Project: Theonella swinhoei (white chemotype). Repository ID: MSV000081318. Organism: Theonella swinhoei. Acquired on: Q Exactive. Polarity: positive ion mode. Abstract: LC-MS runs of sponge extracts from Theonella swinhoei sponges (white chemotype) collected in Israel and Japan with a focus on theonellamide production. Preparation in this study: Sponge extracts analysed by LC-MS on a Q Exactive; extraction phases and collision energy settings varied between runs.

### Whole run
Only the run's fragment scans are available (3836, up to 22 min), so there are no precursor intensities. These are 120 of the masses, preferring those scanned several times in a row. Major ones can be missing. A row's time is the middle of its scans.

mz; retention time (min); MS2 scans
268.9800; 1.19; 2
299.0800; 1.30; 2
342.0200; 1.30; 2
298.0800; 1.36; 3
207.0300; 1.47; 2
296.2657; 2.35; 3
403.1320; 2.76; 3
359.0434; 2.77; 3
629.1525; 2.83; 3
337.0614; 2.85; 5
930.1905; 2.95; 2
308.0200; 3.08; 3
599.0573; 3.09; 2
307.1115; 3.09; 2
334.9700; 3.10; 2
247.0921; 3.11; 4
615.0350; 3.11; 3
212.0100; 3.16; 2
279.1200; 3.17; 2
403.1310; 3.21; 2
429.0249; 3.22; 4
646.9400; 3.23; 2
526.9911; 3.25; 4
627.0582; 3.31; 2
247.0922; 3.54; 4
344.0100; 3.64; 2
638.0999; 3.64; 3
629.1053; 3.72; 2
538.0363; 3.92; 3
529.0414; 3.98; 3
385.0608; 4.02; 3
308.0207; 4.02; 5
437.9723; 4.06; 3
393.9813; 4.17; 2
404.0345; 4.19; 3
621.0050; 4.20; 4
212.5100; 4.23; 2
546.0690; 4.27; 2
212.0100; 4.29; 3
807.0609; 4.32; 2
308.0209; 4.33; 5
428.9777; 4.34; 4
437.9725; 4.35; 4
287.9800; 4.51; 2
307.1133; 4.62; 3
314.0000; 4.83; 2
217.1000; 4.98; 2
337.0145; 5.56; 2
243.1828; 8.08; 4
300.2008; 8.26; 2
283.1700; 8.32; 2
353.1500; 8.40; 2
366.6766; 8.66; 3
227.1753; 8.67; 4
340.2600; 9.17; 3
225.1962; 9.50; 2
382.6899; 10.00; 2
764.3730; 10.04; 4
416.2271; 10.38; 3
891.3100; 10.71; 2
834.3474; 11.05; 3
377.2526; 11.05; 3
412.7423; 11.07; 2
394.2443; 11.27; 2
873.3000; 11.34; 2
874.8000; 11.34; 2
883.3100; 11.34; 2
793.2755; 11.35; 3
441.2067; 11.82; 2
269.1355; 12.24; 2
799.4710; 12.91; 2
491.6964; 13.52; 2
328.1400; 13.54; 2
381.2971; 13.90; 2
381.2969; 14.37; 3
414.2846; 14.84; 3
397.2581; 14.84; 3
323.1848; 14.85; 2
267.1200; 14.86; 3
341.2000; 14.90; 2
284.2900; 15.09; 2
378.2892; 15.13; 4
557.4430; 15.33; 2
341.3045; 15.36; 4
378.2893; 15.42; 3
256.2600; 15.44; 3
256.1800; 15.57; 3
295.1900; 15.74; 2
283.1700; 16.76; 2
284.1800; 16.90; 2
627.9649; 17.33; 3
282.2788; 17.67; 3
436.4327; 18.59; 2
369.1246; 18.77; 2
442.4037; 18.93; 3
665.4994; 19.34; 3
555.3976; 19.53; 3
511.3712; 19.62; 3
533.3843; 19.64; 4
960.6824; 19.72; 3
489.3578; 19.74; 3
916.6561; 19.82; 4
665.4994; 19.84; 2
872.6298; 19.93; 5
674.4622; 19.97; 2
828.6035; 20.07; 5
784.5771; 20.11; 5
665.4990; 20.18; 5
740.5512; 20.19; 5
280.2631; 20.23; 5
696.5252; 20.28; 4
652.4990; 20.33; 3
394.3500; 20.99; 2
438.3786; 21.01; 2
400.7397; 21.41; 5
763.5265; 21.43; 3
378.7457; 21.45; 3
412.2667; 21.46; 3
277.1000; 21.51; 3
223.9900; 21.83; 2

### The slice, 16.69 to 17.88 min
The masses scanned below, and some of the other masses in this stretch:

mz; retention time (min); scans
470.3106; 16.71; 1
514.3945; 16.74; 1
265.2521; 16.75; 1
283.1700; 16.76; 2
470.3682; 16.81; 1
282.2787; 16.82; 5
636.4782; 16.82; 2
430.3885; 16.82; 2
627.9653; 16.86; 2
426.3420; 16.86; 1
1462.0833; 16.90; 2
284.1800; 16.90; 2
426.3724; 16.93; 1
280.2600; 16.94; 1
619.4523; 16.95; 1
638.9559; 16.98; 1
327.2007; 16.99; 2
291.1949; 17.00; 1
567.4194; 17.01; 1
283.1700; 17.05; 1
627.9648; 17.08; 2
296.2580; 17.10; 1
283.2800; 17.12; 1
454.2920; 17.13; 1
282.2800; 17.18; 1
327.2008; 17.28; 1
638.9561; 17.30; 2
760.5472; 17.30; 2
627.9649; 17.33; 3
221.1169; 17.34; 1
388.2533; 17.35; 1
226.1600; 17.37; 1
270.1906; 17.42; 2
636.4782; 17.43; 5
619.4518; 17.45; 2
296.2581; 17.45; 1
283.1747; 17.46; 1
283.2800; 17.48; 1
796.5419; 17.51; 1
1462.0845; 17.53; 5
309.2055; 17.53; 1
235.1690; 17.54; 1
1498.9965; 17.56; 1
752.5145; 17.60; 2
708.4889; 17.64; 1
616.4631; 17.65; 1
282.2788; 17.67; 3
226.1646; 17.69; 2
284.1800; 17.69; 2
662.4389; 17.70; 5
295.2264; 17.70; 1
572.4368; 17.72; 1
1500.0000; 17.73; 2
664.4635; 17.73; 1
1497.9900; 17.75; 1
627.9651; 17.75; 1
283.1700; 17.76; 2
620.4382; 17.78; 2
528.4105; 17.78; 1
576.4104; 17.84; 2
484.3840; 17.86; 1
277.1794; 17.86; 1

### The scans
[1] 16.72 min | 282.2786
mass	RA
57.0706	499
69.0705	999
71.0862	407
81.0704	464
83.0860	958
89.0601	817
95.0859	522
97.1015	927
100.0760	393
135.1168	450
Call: Composition C18H36NO+; not identified further. Likely class: Fatty Acyls.
Peak formulas, by exact mass: 57.0706: C4H9+; 69.0705: C5H9+; 71.0862: C5H11+; 81.0704: C6H9+; 83.0860: C6H11+ loss of C12H25NO; 95.0859: C7H11+ loss of C11H25NO; 97.1015: C7H13+ loss of C11H23NO; 100.0760: C5H10NO+ loss of C13H26; 135.1168: C10H15+

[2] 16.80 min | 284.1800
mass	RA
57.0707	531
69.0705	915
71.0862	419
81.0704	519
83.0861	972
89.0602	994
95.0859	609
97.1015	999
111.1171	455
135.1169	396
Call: Small ions: 135.1169 C10H15+, 111.1171 C8H15+, 97.1015 C7H13+, 95.0859 C7H11+, 83.0861 C6H11+, 81.0704 C6H9+, 71.0862 C5H11+, 69.0705 C5H9+.

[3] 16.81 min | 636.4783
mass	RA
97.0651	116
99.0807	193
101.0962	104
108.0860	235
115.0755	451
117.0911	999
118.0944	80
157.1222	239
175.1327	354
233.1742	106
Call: Small ions: 117.0911 C6H13O2+, 115.0755 C6H11O2+, 101.0962 C6H13O+, 99.0807 C6H11O+, 97.0651 C6H9O+.

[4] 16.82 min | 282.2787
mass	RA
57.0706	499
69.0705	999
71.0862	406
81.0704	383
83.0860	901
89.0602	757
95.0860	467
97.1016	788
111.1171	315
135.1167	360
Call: Composition C18H36NO+; not identified further. Likely class: Fatty Acyls.
Peak formulas, by exact mass: 57.0706: C4H9+; 69.0705: C5H9+; 71.0862: C5H11+; 81.0704: C6H9+; 83.0860: C6H11+ loss of C12H25NO; 95.0860: C7H11+ loss of C11H25NO; 97.1016: C7H13+ loss of C11H23NO; 111.1171: C8H15+ loss of C10H21NO; 135.1167: C10H15+

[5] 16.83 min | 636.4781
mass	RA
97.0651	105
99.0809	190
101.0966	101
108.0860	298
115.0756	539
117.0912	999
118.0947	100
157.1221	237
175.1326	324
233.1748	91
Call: Small ions: 117.0912 C6H13O2+, 115.0756 C6H11O2+, 101.0966 C6H13O+, 99.0809 C6H11O+, 97.0651 C6H9O+.

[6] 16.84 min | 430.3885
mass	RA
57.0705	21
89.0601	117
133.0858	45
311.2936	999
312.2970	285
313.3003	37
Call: Composition C25H52NO4+; not identified further.

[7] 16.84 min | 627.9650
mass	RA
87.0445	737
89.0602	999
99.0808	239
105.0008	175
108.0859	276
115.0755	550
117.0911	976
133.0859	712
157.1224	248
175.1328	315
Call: Small ions: 117.0911 C6H13O2+, 115.0755 C6H11O2+, 99.0808 C6H11O+, 89.0602 C4H9O2+, 87.0445 C4H7O2+.

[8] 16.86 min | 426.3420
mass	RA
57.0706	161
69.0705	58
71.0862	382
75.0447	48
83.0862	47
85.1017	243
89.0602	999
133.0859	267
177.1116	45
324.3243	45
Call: [M+NH4]+ of C21H44O7; a weak lead is CCCCCCCCCOCCOCCOCCOCCOCCOCCO or something close to it. Likely class: Organooxygen compounds.
Candidates for C21H44O7 [M+NH4]+, with the chance of each: 37% CCCCCCCCCOCCOCCOCCOCCOCCOCCO; 4% CC(C)CCCCCCOCCOCCOCCOCCOCCOCCO (in silico); 59% other
Peak formulas, by exact mass: 57.0706: C4H9+; 69.0705: C5H9+; 71.0862: C5H11+; 75.0447: C3H7O2+; 83.0862: C6H11+; 85.1017: C6H13+; 89.0602: C4H9O2+; 133.0859: C6H13O3+

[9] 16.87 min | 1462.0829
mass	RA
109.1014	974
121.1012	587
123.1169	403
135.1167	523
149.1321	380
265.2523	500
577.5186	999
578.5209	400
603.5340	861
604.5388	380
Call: Tentative composition C78H156N2NaO16P2+. Another ion of the same compound would help confirm this.
Peak formulas, by exact mass: 109.1014: C8H13+; 121.1012: C9H13+; 123.1169: C9H15+; 135.1167: C10H15+; 149.1321: C11H17+

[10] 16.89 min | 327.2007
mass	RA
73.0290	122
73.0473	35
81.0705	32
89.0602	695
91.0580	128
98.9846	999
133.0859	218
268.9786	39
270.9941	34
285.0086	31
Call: Composition C14H31O8+; not identified further.

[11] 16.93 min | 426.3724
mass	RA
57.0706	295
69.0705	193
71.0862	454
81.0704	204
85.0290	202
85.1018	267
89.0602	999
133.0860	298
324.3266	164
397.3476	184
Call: Small ions: 133.0860 C6H13O3+, 89.0602 C4H9O2+, 85.1018 C6H13+, 85.0290 C4H5O2+, 81.0704 C6H9+, 71.0862 C5H11+, 69.0705 C5H9+, 57.0706 C4H9+.

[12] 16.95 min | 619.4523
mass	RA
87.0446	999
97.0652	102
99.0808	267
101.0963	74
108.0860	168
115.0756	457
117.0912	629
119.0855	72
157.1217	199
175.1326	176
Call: Small ions: 119.0855 C9H11+, 117.0912 C6H13O2+, 115.0756 C6H11O2+, 101.0963 C6H13O+, 99.0808 C6H11O+, 97.0652 C6H9O+, 87.0446 C4H7O2+.

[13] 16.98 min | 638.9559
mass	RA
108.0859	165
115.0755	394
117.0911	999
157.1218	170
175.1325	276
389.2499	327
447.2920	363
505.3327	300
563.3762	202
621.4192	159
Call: Small ions: 117.0911 C6H13O2+, 115.0755 C6H11O2+.

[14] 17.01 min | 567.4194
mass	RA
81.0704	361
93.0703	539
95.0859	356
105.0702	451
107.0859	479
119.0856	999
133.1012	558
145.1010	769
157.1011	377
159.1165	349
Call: Likely formula C40H54O2 ([M+H]+, ion C40H55O2+). Likely class: Prenol lipids.
Candidates for C40H54O2 [M+H]+, with the chance of each: 11% Diatoxanthin, CC(C#CC1=C(C)CC(O)CC1(C)C)=CC=CC(C)=CC=CC=C(C)C=CC=C(C)C=CC1=C(C)CC(O)CC1(C)C; 89% other
Peak formulas, by exact mass: 81.0704: C6H9+; 93.0703: C7H9+; 95.0859: C7H11+; 105.0702: C8H9+; 107.0859: C8H11+; 119.0856: C9H11+; 133.1012: C10H13+; 145.1010: C11H13+; 157.1011: C12H13+; 159.1165: C12H15+

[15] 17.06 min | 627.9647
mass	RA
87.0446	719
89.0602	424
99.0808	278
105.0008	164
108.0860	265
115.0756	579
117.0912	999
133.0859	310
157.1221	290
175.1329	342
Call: Small ions: 133.0859 C6H13O3+, 117.0912 C6H13O2+, 115.0756 C6H11O2+, 99.0808 C6H11O+, 89.0602 C4H9O2+, 87.0446 C4H7O2+.

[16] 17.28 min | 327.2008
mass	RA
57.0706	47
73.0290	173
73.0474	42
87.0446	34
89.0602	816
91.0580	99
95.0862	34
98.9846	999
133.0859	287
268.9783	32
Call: Small ions: 133.0859 C6H13O3+, 89.0602 C4H9O2+, 73.0290 C3H5O2+.

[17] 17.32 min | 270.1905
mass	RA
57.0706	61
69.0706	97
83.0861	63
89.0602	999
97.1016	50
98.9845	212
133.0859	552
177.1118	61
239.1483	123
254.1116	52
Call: [M+NH4]+ of C11H24O6; a weak lead is 2,5,8,11,14-Pentaoxahexadecan-16-ol, COCCOCCOCCOCCOCCO or something close to it. Likely class: Organooxygen compounds.
Candidates for C11H24O6 [M+NH4]+, with the chance of each: 40% 2,5,8,11,14-Pentaoxahexadecan-16-ol, COCCOCCOCCOCCOCCO; 60% other
Peak formulas, by exact mass: 57.0706: C4H9+; 69.0706: C5H9+; 83.0861: C6H11+; 89.0602: C4H9O2+; 97.1016: C7H13+; 133.0859: C6H13O3+; 177.1118: C8H17O4+

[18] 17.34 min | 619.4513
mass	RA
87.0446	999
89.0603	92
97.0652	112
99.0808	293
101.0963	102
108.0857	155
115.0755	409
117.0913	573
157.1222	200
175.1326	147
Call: Small ions: 117.0913 C6H13O2+, 115.0755 C6H11O2+, 101.0963 C6H13O+, 99.0808 C6H11O+, 97.0652 C6H9O+, 89.0603 C4H9O2+, 87.0446 C4H7O2+.

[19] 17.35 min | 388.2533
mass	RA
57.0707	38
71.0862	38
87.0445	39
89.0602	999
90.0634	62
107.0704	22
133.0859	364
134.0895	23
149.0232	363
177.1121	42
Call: Likely Octaethylene glycol, OCCOCCOCCOCCOCCOCCOCCOCCO or a close isomer (C16H34O9, [M+NH4]+). Likely class: Organooxygen compounds.
Candidates for C16H34O9 [M+NH4]+, with the chance of each: 44% Octaethylene glycol, OCCOCCOCCOCCOCCOCCOCCOCCO; 56% other
Peak formulas, by exact mass: 89.0602: C4H9O2+; 133.0859: C6H13O3+; 149.0232: C8H5O3+; 177.1121: C8H17O4+

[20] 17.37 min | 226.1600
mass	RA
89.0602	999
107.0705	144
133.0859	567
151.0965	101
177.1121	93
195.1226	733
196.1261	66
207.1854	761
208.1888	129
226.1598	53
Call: Unassigned.

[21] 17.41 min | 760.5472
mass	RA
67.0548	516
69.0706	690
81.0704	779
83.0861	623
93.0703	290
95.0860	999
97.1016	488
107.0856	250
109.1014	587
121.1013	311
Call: Likely the lipid PE 36:2;O (C41H78NO9P, [M+H]+).
Peak formulas, by exact mass: 67.0548: C5H7+; 69.0706: C5H9+; 81.0704: C6H9+; 83.0861: C6H11+; 93.0703: C7H9+; 95.0860: C7H11+; 97.1016: C7H13+; 107.0856: C8H11+; 109.1014: C8H13+; 121.1013: C9H13+

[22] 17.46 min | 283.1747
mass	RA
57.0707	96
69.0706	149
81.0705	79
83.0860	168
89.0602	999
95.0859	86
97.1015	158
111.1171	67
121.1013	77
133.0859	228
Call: Tentative composition C12H27O7+. Possibly formed in the source.
Peak formulas, by exact mass: 57.0707: C4H9+; 69.0706: C5H9+; 81.0705: C6H9+; 83.0860: C6H11+; 89.0602: C4H9O2+ loss of C8H18O5; 95.0859: C7H11+; 97.1015: C7H13+; 111.1171: C8H15+; 121.1013: C9H13+; 133.0859: C6H13O3+ loss of C6H14O4

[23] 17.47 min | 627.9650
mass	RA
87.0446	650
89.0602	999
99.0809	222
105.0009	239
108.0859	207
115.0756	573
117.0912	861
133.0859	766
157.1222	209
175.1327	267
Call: Small ions: 133.0859 C6H13O3+, 117.0912 C6H13O2+, 115.0756 C6H11O2+, 99.0809 C6H11O+, 89.0602 C4H9O2+, 87.0446 C4H7O2+.

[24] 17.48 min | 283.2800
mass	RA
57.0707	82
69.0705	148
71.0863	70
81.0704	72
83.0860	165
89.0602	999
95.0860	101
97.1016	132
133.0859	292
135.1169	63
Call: Small ions: 83.0860 C6H11+, 81.0704 C6H9+, 71.0863 C5H11+, 69.0705 C5H9+.

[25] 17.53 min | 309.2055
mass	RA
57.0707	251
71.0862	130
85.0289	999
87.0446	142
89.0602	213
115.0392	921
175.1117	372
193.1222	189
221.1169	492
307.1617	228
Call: Likely formula C18H28O4 ([M+H]+, ion C18H29O4+).
Peak formulas, by exact mass: 57.0707: C4H9+; 71.0862: C5H11+; 85.0289: C4H5O2+; 87.0446: C4H7O2+; 115.0392: C5H7O3+ loss of C13H22O; 175.1117: C12H15O+ loss of C6H14O3; 193.1222: C12H17O2+ loss of C6H12O2

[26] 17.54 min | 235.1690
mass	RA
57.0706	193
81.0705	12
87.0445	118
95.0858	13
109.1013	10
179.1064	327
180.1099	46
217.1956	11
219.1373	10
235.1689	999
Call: [M+H]+ of C15H22O2, probably 3,5-Ditert-butyl-4-hydroxybenzaldehyde, CC(C)(C)c1cc(C=O)cc(C(C)(C)C)c1O.
Candidates for C15H22O2 [M+H]+, with the chance of each: 85% 3,5-Ditert-butyl-4-hydroxybenzaldehyde, CC(C)(C)c1cc(C=O)cc(C(C)(C)C)c1O; 6% 3,5-Di-tert-butylsalicylaldehyde, CC(C)(C)c1cc(C=O)c(O)c(C(C)(C)C)c1; 9% other
Peak formulas, by exact mass: 57.0706: C4H9+ (*C(C)(C)C); 87.0445: C4H7O2+ loss of C11H16; 179.1064: C11H15O2+ (*c1cc(C=O)cc(C(C)(C)C)c1O); 235.1689: precursor

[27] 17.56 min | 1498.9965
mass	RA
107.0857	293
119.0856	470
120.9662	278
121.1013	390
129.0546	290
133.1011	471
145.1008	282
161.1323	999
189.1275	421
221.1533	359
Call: Small ions: 121.1013 C9H13+, 119.0856 C9H11+, 107.0857 C8H11+.

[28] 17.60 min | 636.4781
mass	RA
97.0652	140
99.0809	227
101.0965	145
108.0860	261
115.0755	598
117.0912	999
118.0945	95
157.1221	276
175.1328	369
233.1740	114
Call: Small ions: 117.0912 C6H13O2+, 115.0755 C6H11O2+, 101.0965 C6H13O+, 99.0809 C6H11O+, 97.0652 C6H9O+.

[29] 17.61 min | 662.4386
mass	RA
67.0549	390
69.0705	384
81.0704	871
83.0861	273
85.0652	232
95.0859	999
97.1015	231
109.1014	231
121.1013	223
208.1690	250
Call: Tentative composition C34H65NO9P+.
Peak formulas, by exact mass: 67.0549: C5H7+; 69.0705: C5H9+; 81.0704: C6H9+; 83.0861: C6H11+; 85.0652: C5H9O+; 95.0859: C7H11+; 97.1015: C7H13+; 109.1014: C8H13+; 121.1013: C9H13+

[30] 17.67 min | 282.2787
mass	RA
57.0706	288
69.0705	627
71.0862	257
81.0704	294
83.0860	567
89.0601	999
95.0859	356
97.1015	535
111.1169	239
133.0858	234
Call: Composition C18H36NO+; not identified further. Likely class: Fatty Acyls.
Peak formulas, by exact mass: 57.0706: C4H9+; 69.0705: C5H9+; 71.0862: C5H11+; 81.0704: C6H9+; 83.0860: C6H11+ loss of C12H25NO; 95.0859: C7H11+ loss of C11H25NO; 97.1015: C7H13+ loss of C11H23NO; 111.1169: C8H15+ loss of C10H21NO

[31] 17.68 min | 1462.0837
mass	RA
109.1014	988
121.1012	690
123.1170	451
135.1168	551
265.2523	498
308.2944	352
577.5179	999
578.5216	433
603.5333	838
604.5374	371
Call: Small ions: 123.1170 C9H15+, 121.1012 C9H13+, 109.1014 C8H13+.

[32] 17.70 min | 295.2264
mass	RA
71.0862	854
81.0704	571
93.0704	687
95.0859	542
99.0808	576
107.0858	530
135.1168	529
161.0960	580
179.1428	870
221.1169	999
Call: A weak lead: FA 18:3;O, C18H30O3, [M+H]+.
Peak formulas, by exact mass: 71.0862: C5H11+; 81.0704: C6H9+; 93.0704: C7H9+; 95.0859: C7H11+; 99.0808: C6H11O+ loss of C12H20O2; 107.0858: C8H11+ loss of C10H20O3; 135.1168: C10H15+ loss of C8H16O3; 161.0960: C11H13O+; 179.1428: C12H19O+ loss of C6H12O2

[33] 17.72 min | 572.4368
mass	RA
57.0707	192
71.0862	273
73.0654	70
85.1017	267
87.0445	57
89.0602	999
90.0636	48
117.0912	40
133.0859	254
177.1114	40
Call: [M+NH4]+ of C28H58O10; a weak lead is CCCCCCCCCCOCCOCCOCCOCCOCCOCCOCCOCCOCCO or something close to it. Likely class: Organooxygen compounds.
Peak formulas, by exact mass: 57.0707: C4H9+; 71.0862: C5H11+; 73.0654: C4H9O+; 85.1017: C6H13+; 87.0445: C4H7O2+; 89.0602: C4H9O2+; 117.0912: C6H13O2+; 133.0859: C6H13O3+

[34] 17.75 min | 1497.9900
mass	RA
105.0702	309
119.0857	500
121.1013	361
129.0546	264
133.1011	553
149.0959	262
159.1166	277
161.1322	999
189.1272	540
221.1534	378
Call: Tentative composition C80H141N2O23+. Likely class: Sphingolipids.
Peak formulas, by exact mass: 105.0702: C8H9+; 119.0857: C9H11+; 121.1013: C9H13+; 129.0546: C6H9O3+; 133.1011: C10H13+; 149.0959: C10H13O+; 159.1166: C12H15+; 161.1322: C12H17+; 189.1272: C13H17O+

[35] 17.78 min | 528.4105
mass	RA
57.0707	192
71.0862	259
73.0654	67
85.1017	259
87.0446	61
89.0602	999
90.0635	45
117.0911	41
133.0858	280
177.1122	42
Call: Likely CCCCCCCCCCOCCOCCOCCOCCOCCOCCOCCOCCO or a close isomer (C26H54O9, [M+NH4]+). Likely class: Organooxygen compounds.
Peak formulas, by exact mass: 57.0707: C4H9+; 71.0862: C5H11+; 73.0654: C4H9O+; 85.1017: C6H13+; 87.0446: C4H7O2+; 89.0602: C4H9O2+; 117.0911: C6H13O2+; 133.0858: C6H13O3+; 177.1122: C8H17O4+

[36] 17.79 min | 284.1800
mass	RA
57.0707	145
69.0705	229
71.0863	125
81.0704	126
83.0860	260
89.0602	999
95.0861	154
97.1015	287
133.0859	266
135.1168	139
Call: Small ions: 135.1168 C10H15+, 133.0859 C6H13O3+, 97.1015 C7H13+, 95.0861 C7H11+, 83.0860 C6H11+, 81.0704 C6H9+, 71.0863 C5H11+, 69.0705 C5H9+.

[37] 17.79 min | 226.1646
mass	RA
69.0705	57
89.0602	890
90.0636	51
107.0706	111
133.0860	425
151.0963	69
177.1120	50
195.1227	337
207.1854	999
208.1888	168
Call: Likely formula C9H20O5 ([M+NH4]+, ion C9H24NO5+). Likely class: Organooxygen compounds.
Candidates for C9H20O5 [M+NH4]+, with the chance of each: 38% COCCOCCOCCOCCO; 62% other
Peak formulas, by exact mass: 69.0705: C5H9+; 89.0602: C4H9O2+; 107.0706: C4H11O3+ loss of C5H13NO2; 133.0860: C6H13O3+; 151.0963: C6H15O4+ loss of C3H9NO; 177.1120: C8H17O4+; 195.1227: C8H19O5+ loss of CH5N

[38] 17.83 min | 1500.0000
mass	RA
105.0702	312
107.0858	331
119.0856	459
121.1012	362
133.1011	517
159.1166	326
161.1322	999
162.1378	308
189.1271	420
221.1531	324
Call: Tentative composition C80H141N2O23+. The selected precursor is its M+2 isotope peak.

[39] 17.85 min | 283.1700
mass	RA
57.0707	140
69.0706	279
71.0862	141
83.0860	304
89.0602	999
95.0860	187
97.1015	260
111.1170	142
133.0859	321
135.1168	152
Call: Small ions: 135.1168 C10H15+, 133.0859 C6H13O3+, 111.1170 C8H15+, 97.1015 C7H13+, 95.0860 C7H11+, 89.0602 C4H9O2+, 83.0860 C6H11+, 71.0862 C5H11+, 69.0706 C5H9+.

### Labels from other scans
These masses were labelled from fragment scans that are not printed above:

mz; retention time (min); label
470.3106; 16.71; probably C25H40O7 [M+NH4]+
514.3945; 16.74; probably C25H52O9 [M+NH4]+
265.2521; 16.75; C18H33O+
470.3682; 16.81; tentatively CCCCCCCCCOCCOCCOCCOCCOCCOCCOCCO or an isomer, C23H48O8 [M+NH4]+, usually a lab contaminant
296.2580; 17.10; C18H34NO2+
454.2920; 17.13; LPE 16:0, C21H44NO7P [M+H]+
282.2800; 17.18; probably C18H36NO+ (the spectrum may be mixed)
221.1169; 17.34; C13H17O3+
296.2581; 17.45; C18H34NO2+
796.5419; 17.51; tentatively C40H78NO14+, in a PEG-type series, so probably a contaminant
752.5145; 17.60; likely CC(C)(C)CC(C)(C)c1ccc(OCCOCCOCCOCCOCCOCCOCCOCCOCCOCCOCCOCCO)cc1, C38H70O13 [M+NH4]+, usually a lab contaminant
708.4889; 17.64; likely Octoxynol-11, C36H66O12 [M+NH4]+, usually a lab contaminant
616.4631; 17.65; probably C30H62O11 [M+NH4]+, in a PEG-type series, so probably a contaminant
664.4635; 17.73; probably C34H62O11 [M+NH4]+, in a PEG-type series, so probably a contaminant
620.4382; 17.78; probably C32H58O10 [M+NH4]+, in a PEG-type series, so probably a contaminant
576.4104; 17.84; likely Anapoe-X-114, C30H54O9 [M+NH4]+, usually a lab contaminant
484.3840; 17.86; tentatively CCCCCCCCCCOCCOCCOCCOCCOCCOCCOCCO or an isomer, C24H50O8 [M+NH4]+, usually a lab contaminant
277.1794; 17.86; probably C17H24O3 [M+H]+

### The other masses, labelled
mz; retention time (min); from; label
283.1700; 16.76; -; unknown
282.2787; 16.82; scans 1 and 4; C18H36NO+
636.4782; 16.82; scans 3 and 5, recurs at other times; unknown (perhaps background, or a peak's tail)
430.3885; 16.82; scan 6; probably C25H52NO4+
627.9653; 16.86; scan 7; unknown
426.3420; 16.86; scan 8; tentatively CCCCCCCCCOCCOCCOCCOCCOCCOCCO or an isomer, C21H44O7 [M+NH4]+, usually a lab contaminant
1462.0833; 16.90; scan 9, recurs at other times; tentatively C78H156N2NaO16P2+ (perhaps background, or a peak's tail)
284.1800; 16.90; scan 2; unknown
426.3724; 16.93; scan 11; unknown
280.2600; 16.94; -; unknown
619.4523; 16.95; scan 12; unknown
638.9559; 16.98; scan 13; unknown
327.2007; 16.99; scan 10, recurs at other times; probably C14H31O8+ (perhaps background, or a peak's tail)
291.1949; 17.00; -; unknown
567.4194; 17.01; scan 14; probably C40H54O2 [M+H]+
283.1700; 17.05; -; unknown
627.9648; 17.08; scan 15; unknown
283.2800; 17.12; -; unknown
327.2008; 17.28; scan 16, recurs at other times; unknown (perhaps background, or a peak's tail)
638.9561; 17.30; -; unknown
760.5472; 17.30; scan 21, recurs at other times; likely PE 36:2;O, C41H78NO9P [M+H]+ (perhaps background, or a peak's tail)
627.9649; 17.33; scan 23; unknown
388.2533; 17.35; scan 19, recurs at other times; likely Octaethylene glycol or an isomer, C16H34O9 [M+NH4]+, usually a lab contaminant (perhaps background, or a peak's tail)
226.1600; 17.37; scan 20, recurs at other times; unknown (perhaps background, or a peak's tail)
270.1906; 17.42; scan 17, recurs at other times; tentatively 2,5,8,11,14-Pentaoxahexadecan-16-ol or an isomer, C11H24O6 [M+NH4]+, usually a lab contaminant (perhaps background, or a peak's tail)
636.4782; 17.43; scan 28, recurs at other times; unknown (perhaps background, or a peak's tail)
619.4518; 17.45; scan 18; unknown
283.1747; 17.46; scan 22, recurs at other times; tentatively C12H27O7+ (perhaps background, or a peak's tail)
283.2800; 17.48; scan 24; unknown
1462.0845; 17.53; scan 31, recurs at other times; unknown (perhaps background, or a peak's tail)
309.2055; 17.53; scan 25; probably C18H28O4 [M+H]+
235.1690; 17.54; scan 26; likely 3,5-Ditert-butyl-4-hydroxybenzaldehyde, C15H22O2 [M+H]+, usually a lab contaminant
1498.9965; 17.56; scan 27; unknown
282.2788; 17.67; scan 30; C18H36NO+
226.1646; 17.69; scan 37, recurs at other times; probably C9H20O5 [M+NH4]+ (perhaps background, or a peak's tail)
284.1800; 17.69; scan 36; unknown
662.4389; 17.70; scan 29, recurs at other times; tentatively C34H65NO9P+ (perhaps background, or a peak's tail)
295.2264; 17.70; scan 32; tentatively FA 18:3;O, C18H30O3 [M+H]+
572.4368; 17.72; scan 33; tentatively CCCCCCCCCCOCCOCCOCCOCCOCCOCCOCCOCCOCCO or an isomer, C28H58O10 [M+NH4]+, usually a lab contaminant
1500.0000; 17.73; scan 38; perhaps an isotope peak of C80H141N2O23+
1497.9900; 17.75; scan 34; tentatively C80H141N2O23+
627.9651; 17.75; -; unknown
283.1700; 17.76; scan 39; unknown
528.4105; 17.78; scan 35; likely CCCCCCCCCCOCCOCCOCCOCCOCCOCCOCCOCCO or an isomer, C26H54O9 [M+NH4]+, usually a lab contaminant